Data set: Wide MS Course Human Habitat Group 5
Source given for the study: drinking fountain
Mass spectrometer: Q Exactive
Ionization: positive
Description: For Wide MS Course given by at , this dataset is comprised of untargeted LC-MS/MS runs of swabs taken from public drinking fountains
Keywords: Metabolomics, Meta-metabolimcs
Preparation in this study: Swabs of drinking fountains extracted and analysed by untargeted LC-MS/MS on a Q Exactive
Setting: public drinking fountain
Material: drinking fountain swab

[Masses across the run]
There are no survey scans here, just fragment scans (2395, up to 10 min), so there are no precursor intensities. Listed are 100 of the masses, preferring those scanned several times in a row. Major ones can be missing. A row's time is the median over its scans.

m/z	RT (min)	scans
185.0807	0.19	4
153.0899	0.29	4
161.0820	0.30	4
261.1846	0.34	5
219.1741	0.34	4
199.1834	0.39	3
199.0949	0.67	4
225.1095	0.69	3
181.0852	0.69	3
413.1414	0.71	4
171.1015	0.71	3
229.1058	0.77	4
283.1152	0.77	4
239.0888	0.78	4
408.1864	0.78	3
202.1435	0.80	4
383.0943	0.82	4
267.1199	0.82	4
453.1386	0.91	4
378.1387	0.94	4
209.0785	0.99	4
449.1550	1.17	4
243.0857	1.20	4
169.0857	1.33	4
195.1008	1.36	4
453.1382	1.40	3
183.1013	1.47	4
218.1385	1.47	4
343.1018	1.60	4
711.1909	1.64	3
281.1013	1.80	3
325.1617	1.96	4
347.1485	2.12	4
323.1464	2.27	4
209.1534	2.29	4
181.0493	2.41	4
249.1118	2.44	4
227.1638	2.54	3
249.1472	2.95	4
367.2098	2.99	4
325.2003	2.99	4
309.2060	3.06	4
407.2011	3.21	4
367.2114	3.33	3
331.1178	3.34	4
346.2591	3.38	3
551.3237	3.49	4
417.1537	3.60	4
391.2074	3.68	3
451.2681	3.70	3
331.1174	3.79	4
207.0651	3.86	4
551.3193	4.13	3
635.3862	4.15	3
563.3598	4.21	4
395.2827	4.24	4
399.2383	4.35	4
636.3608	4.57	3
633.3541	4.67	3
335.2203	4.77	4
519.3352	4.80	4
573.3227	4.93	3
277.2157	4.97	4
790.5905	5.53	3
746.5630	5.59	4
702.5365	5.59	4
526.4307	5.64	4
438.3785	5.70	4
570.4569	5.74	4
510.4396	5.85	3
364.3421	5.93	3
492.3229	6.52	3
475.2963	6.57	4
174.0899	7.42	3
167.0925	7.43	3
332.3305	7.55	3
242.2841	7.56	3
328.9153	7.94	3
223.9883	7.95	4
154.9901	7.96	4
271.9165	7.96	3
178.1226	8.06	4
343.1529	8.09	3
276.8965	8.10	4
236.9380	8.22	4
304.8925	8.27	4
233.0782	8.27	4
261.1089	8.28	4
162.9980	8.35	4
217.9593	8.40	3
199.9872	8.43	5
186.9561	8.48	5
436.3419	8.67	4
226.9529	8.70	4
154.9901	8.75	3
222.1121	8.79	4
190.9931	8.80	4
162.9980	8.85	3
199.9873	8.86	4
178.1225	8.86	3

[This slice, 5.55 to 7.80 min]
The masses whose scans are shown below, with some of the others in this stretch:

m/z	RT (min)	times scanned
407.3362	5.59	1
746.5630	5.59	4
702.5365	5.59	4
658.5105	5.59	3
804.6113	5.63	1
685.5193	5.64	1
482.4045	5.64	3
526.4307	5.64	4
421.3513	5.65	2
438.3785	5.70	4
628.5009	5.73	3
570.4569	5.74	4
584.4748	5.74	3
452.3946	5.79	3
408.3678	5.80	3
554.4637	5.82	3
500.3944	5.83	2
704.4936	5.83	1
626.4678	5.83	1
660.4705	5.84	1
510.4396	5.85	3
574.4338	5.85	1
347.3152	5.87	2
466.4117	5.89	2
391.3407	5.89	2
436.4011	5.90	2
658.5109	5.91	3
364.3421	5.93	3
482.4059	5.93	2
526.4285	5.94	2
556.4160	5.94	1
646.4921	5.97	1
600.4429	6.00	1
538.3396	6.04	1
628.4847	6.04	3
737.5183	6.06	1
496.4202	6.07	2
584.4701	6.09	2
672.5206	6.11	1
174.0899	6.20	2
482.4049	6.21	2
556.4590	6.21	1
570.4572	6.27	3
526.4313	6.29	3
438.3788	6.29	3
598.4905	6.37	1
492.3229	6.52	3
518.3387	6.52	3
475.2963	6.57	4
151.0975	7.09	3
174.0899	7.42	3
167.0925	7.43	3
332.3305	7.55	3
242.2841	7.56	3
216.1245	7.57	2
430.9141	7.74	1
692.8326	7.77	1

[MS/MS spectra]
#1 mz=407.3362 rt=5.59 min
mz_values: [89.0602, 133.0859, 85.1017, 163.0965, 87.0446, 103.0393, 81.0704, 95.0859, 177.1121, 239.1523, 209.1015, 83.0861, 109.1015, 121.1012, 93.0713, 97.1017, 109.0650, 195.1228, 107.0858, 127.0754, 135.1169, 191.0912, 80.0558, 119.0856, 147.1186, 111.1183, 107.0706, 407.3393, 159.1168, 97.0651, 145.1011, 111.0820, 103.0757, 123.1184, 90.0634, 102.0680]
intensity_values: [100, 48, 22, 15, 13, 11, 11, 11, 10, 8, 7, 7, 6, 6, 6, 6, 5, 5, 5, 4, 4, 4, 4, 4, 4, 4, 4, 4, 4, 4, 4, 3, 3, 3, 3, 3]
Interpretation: [M+H]+ of C22H46O6; a weak lead is Laureth-5, CCCCCCCCCCCCOCCOCCOCCOCCOCCO or something close to it. Estimated probability 0.55.
Chance of each structure for C22H46O6 [M+H]+: Laureth-5, CCCCCCCCCCCCOCCOCCOCCOCCOCCO: 0.30; something else: 0.70

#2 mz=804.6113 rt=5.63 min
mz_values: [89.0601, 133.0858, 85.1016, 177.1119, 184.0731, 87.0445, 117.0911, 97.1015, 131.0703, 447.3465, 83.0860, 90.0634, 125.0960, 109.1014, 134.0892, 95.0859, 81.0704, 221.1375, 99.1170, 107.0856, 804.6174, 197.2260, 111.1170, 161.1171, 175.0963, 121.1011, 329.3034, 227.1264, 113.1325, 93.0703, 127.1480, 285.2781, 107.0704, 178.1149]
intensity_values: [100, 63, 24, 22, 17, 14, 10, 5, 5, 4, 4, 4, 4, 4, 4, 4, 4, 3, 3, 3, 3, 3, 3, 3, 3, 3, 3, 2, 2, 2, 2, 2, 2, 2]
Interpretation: By mass alone: 117.0911 C6H13O2+, 97.1015 C7H13+, 89.0601 C4H9O2+, 87.0445 C4H7O2+, 85.1016 C6H13+. Commonly read as 89.0601 (polyethylene glycol unit), though other structures fit.

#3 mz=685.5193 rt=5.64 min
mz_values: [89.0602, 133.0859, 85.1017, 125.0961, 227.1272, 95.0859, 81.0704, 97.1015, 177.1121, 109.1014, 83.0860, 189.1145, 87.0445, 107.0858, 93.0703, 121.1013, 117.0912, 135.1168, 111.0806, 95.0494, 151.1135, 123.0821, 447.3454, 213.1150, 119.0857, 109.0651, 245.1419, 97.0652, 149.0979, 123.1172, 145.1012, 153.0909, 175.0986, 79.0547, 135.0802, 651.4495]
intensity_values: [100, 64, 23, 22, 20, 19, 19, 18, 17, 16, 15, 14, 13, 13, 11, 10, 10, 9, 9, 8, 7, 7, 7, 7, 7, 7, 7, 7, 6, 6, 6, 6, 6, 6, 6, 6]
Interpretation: By mass alone: 97.1015 C7H13+, 95.0859 C7H11+, 89.0602 C4H9O2+, 85.1017 C6H13+, 81.0704 C6H9+. Commonly read as 89.0602 (polyethylene glycol unit), though other structures fit.

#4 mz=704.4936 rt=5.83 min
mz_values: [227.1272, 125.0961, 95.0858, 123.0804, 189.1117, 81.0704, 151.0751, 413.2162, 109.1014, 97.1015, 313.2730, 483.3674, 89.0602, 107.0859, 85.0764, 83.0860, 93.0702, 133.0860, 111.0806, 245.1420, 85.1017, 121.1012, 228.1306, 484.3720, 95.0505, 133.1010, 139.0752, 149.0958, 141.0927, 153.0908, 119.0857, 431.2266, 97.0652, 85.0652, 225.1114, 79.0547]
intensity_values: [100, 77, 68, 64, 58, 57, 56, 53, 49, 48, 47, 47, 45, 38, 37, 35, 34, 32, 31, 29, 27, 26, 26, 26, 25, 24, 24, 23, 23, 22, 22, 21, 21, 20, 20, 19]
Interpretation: By mass alone: 109.1014 C8H13+, 97.1015 C7H13+, 95.0858 C7H11+, 89.0602 C4H9O2+, 81.0704 C6H9+. Commonly read as 89.0602 (polyethylene glycol unit), though other structures fit.

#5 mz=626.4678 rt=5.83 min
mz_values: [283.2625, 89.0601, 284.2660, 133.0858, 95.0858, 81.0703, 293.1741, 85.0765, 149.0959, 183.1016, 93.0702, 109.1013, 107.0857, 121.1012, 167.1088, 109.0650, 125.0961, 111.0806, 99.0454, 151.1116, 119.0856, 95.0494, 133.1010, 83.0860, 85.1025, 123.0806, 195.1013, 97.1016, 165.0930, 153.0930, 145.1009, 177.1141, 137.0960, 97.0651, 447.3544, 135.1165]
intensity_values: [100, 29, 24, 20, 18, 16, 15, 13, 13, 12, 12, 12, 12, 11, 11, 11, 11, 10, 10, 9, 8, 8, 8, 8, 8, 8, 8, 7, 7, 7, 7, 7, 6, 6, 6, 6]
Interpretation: By mass alone: 95.0858 C7H11+, 93.0702 C7H9+, 89.0601 C4H9O2+, 85.0765 C4H9N2+, 81.0703 C6H9+. Commonly read as 89.0601 (polyethylene glycol unit), though other structures fit.

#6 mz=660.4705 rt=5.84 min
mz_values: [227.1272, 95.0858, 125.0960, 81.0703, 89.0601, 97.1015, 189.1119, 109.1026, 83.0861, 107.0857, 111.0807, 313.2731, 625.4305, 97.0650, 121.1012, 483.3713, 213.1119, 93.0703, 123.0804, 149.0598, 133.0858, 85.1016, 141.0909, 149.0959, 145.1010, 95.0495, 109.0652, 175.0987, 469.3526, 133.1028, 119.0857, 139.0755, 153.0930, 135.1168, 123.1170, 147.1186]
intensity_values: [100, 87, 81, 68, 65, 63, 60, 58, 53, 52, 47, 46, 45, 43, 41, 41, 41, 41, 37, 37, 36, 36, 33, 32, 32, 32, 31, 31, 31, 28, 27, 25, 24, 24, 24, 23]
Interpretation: Best ion formula, uncertain: C35H66NO10+. A better scan would help confirm this. Estimated probability 0.82.

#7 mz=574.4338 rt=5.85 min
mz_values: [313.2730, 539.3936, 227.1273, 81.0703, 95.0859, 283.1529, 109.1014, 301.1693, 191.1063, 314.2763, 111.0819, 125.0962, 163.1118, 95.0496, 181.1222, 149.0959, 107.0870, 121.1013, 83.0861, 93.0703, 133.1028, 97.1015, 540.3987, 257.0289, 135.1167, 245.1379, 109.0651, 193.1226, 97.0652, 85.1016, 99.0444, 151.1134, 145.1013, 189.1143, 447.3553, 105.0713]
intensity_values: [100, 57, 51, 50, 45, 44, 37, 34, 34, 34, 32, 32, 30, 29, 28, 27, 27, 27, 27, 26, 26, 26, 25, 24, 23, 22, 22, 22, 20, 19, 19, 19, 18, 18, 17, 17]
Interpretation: By mass alone: 163.1118 C11H15O+, 109.1014 C8H13+, 95.0859 C7H11+, 95.0496 C6H7O+, 81.0703 C6H9+.

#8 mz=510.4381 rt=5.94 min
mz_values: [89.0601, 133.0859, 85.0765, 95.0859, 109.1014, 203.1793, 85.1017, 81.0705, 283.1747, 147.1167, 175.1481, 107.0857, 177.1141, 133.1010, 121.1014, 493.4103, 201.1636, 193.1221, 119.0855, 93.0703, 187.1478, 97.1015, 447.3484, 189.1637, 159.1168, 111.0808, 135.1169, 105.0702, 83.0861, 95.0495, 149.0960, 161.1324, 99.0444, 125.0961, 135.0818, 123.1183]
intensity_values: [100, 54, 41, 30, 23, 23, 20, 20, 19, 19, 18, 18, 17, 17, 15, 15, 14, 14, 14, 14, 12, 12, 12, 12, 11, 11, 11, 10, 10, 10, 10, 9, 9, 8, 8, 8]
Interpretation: C27H60NO7+; most likely C27H56O7 as [M+NH4]+. No structure assigned. A better scan would help confirm this. Estimated probability 0.73.
Chance of each structure for C27H56O7 [M+NH4]+: CCCCCCCCCCCCCCCOCCOCCOCCOCCOCCOCCO: 0.36; something else: 0.64

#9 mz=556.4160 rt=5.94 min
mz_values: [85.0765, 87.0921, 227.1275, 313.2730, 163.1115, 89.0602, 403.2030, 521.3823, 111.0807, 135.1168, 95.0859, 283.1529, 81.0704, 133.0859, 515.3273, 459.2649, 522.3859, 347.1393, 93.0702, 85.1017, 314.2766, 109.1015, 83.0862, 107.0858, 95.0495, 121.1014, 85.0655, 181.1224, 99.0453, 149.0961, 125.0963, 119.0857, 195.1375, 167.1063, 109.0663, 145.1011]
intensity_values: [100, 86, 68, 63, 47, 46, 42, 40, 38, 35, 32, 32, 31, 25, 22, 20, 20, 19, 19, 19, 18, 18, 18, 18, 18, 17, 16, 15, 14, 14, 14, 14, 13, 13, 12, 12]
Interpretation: By mass alone: 135.1168 C10H15+, 111.0807 C7H11O+, 89.0602 C4H9O2+, 87.0921 C4H11N2+, 85.0765 C4H9N2+. Commonly read as 89.0602 (polyethylene glycol unit), though other structures fit.

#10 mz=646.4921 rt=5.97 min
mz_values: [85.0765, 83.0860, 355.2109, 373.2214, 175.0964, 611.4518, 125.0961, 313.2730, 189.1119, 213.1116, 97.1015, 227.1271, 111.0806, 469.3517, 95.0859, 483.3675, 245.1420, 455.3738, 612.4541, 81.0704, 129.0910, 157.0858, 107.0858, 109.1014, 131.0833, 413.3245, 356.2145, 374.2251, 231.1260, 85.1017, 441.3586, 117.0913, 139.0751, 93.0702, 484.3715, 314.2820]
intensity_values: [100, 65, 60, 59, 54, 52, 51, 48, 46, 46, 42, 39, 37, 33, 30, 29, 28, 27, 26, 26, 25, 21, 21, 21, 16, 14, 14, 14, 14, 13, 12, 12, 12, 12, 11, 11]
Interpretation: By mass alone: 111.0806 C7H11O+, 97.1015 C7H13+, 95.0859 C7H11+, 85.0765 C4H9N2+, 83.0860 C6H11+.

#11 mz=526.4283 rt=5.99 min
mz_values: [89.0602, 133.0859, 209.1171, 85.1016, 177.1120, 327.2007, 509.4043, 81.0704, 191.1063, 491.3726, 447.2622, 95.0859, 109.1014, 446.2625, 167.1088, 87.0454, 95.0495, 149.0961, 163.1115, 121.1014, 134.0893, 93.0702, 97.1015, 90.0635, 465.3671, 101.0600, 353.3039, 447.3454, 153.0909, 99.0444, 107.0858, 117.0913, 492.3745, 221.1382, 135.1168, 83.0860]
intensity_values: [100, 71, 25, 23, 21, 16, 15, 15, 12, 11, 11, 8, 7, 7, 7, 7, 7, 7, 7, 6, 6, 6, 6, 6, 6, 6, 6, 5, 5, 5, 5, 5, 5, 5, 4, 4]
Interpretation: C27H60NO8+; most likely C27H56O8 as [M+NH4]+. No structure assigned. Estimated probability 0.79.
Chance of each structure for C27H56O8 [M+NH4]+: CCCCCCCCCCCCCOCCOCCOCCOCCOCCOCCOCCO: 0.17; CC(C)CCCCCCCCCCOCCOCCOCCOCCOCCOCCOCCO: 0.05; something else: 0.78

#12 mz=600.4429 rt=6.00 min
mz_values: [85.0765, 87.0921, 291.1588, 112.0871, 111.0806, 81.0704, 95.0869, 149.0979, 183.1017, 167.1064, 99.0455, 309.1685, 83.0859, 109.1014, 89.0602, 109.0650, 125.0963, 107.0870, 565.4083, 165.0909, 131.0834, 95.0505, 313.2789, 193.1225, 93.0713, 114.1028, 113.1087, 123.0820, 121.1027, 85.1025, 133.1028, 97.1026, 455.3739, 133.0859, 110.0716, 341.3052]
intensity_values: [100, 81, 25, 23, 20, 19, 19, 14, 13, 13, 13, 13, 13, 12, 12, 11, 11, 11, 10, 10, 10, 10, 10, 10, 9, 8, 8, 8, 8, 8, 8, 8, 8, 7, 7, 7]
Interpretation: C33H62NO8+; most likely C33H58O8 as [M+NH4]+. No structure assigned.

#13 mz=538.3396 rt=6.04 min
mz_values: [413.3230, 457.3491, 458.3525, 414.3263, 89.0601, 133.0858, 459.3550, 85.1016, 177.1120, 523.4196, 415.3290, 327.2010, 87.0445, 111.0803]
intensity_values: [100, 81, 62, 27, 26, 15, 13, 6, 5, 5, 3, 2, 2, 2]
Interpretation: By mass alone: 89.0601 C4H9O2+, 85.1016 C6H13+. Commonly read as 89.0601 (polyethylene glycol unit), though other structures fit.

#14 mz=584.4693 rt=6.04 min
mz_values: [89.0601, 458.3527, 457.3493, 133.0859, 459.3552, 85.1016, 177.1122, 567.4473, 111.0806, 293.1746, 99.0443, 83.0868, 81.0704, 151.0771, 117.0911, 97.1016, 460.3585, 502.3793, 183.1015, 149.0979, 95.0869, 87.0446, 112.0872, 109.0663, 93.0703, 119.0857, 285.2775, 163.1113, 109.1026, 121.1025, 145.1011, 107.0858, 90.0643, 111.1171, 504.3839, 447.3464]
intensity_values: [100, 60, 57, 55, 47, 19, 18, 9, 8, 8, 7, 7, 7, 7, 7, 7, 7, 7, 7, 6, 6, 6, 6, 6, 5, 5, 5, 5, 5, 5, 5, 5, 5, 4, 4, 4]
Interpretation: C30H66NO9+; most likely C30H62O9 as [M+NH4]+. No structure assigned. A better scan would help confirm this. Estimated probability 0.92.
Chance of each structure for C30H62O9 [M+NH4]+: CCCCCCCCCCCCCCOCCOCCOCCOCCOCCOCCOCCOCCO: 0.42; something else: 0.58

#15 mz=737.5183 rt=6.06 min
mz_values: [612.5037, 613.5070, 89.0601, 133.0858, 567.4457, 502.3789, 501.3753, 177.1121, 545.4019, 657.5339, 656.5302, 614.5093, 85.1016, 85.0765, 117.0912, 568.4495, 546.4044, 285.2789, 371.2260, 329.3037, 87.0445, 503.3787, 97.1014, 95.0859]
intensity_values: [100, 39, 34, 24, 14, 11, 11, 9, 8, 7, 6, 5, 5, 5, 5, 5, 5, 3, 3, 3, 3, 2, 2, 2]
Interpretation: By mass alone: 89.0601 C4H9O2+. Commonly read as 89.0601 (polyethylene glycol unit), though other structures fit.

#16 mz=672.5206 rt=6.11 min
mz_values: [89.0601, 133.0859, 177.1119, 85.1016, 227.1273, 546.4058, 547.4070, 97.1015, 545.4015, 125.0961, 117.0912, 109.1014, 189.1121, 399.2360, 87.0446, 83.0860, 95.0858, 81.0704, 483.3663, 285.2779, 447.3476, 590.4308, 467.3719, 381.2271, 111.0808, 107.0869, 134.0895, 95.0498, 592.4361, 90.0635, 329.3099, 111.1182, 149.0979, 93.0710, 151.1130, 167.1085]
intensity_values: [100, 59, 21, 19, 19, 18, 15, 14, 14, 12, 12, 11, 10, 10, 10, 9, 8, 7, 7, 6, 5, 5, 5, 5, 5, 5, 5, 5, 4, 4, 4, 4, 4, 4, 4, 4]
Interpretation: Best ion formula, uncertain: C34H74NO11+. A better scan would help confirm this. Estimated probability 0.72.
Chance of each structure for C34H70O11 [M+NH4]+: CCCCCCCCCCCCCCOCCOCCOCCOCCOCCOCCOCCOCCOCCOCCO: 0.12; something else: 0.88

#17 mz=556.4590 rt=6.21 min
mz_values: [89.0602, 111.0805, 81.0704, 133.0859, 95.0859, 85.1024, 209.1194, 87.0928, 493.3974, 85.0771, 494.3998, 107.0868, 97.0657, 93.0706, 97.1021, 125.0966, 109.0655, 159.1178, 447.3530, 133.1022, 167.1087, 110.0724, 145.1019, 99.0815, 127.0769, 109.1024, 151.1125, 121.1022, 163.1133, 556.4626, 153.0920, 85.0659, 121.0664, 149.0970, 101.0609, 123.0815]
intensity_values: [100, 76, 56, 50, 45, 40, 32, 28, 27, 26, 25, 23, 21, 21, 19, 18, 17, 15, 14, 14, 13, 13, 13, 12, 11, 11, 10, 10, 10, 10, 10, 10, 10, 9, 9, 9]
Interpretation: By mass alone: 111.0805 C7H11O+, 95.0859 C7H11+, 93.0706 C7H9+, 89.0602 C4H9O2+, 81.0704 C6H9+. Commonly read as 89.0602 (polyethylene glycol unit), though other structures fit.

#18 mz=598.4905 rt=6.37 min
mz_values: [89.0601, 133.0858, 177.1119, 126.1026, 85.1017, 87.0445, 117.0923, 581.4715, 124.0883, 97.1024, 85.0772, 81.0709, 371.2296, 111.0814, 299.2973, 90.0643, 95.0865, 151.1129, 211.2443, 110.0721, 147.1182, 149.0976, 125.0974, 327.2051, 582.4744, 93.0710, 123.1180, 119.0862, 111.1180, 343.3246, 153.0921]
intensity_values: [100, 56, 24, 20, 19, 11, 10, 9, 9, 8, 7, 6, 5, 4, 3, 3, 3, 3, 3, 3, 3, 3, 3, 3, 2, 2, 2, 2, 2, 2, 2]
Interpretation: C31H68NO9+; most likely C31H64O9 as [M+NH4]+. No structure assigned. Estimated probability 0.73.
Chance of each structure for C31H64O9 [M+NH4]+: CCCCCCCCCCCCCCCOCCOCCOCCOCCOCCOCCOCCOCCO: 0.43; something else: 0.57

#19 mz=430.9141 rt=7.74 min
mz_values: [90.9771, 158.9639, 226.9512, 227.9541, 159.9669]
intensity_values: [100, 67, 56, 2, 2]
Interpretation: Likely salt cluster ion. Estimated probability 0.84.

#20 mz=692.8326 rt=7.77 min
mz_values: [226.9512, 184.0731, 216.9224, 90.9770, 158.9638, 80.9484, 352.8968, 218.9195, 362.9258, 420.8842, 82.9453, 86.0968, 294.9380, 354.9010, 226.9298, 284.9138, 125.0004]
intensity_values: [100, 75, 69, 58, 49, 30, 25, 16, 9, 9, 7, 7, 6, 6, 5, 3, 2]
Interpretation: Likely inorganic or metal-containing ion. Estimated probability 0.80.

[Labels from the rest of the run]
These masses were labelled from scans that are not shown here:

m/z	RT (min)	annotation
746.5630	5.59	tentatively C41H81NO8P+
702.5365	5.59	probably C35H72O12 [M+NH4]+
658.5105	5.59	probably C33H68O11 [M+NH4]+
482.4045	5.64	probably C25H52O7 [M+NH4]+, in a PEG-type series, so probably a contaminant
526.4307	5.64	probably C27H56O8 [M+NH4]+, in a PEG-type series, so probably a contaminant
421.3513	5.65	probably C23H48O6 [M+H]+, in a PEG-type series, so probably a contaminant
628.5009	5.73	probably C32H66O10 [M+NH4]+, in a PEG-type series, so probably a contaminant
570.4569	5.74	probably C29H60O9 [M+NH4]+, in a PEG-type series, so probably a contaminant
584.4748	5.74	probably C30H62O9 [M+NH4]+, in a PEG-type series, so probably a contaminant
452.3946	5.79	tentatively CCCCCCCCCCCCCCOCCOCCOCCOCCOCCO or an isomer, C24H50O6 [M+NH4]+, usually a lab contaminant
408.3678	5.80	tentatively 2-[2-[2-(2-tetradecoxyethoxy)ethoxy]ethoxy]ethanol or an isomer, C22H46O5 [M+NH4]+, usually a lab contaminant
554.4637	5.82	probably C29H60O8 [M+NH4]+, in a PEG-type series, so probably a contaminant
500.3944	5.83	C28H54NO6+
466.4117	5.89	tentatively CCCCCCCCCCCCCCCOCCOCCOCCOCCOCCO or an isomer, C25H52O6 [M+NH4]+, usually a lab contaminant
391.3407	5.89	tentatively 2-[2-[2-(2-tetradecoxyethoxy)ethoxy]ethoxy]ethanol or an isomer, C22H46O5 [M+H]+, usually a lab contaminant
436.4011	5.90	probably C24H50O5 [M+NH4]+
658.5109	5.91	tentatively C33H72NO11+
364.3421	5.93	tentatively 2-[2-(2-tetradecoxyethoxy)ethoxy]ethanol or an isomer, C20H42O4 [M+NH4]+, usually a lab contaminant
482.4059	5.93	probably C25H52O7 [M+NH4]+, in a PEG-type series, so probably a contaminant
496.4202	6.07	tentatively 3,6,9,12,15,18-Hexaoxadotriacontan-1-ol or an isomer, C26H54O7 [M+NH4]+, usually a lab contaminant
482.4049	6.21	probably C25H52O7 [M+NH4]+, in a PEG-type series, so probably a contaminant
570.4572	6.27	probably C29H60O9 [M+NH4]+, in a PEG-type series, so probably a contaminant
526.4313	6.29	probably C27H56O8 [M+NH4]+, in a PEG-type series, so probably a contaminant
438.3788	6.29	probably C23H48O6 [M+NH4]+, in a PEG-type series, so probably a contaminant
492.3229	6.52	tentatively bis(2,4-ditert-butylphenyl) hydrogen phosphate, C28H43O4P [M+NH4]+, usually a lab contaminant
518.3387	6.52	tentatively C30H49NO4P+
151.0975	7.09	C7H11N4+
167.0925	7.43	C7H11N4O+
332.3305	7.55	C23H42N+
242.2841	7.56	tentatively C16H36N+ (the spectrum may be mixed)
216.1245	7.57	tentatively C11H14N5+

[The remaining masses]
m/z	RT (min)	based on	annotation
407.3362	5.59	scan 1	tentatively Laureth-5 or an isomer, C22H46O6 [M+H]+, usually a lab contaminant
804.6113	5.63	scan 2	unknown
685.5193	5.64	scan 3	unknown
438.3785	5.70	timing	probably [M+NH4]+ of the molecule that gives 421.3513 (C23H48O6), in a PEG-type series, so probably a contaminant
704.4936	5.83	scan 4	unknown
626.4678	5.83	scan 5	unknown
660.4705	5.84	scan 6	tentatively C35H66NO10+
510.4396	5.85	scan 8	probably C27H56O7 [M+NH4]+, in a PEG-type series, so probably a contaminant
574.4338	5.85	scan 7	unknown
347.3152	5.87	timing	probably [M+H]+ of the molecule that gives 364.3421 (tentatively 2-[2-(2-tetradecoxyethoxy)ethoxy]ethanol or an isomer), usually a lab contaminant
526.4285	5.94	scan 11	probably C27H56O8 [M+NH4]+
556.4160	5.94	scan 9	unknown
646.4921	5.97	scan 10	unknown
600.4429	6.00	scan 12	probably C33H58O8 [M+NH4]+
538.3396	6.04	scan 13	unknown
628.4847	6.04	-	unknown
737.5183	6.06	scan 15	unknown
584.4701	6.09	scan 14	probably C30H62O9 [M+NH4]+
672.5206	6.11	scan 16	tentatively C34H74NO11+
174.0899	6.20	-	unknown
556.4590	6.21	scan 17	unknown
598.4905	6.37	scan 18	probably C31H64O9 [M+NH4]+, in a PEG-type series, so probably a contaminant
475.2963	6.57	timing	probably [M+H]+ of the molecule that gives 492.3229 (C28H43O4P), usually a lab contaminant
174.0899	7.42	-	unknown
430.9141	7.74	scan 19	probably a salt cluster ion
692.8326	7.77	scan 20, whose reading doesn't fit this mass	unknown

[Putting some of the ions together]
- At 5.65 min, 2 masses probably come from one molecule, C23H48O6, in a PEG-type series, so probably a contaminant: 421.3513 [M+H]+ and 438.3785 [M+NH4]+.
- At 5.93 min, 2 masses probably come from one molecule, tentatively 2-[2-(2-tetradecoxyethoxy)ethoxy]ethanol or an isomer (C20H42O4), usually a lab contaminant: 364.3421 [M+NH4]+ and 347.3152 [M+H]+.
- At 6.52 min, 2 masses probably come from one molecule, tentatively bis(2,4-ditert-butylphenyl) hydrogen phosphate (C28H43O4P), usually a lab contaminant: 492.3229 [M+NH4]+ and 475.2963 [M+H]+.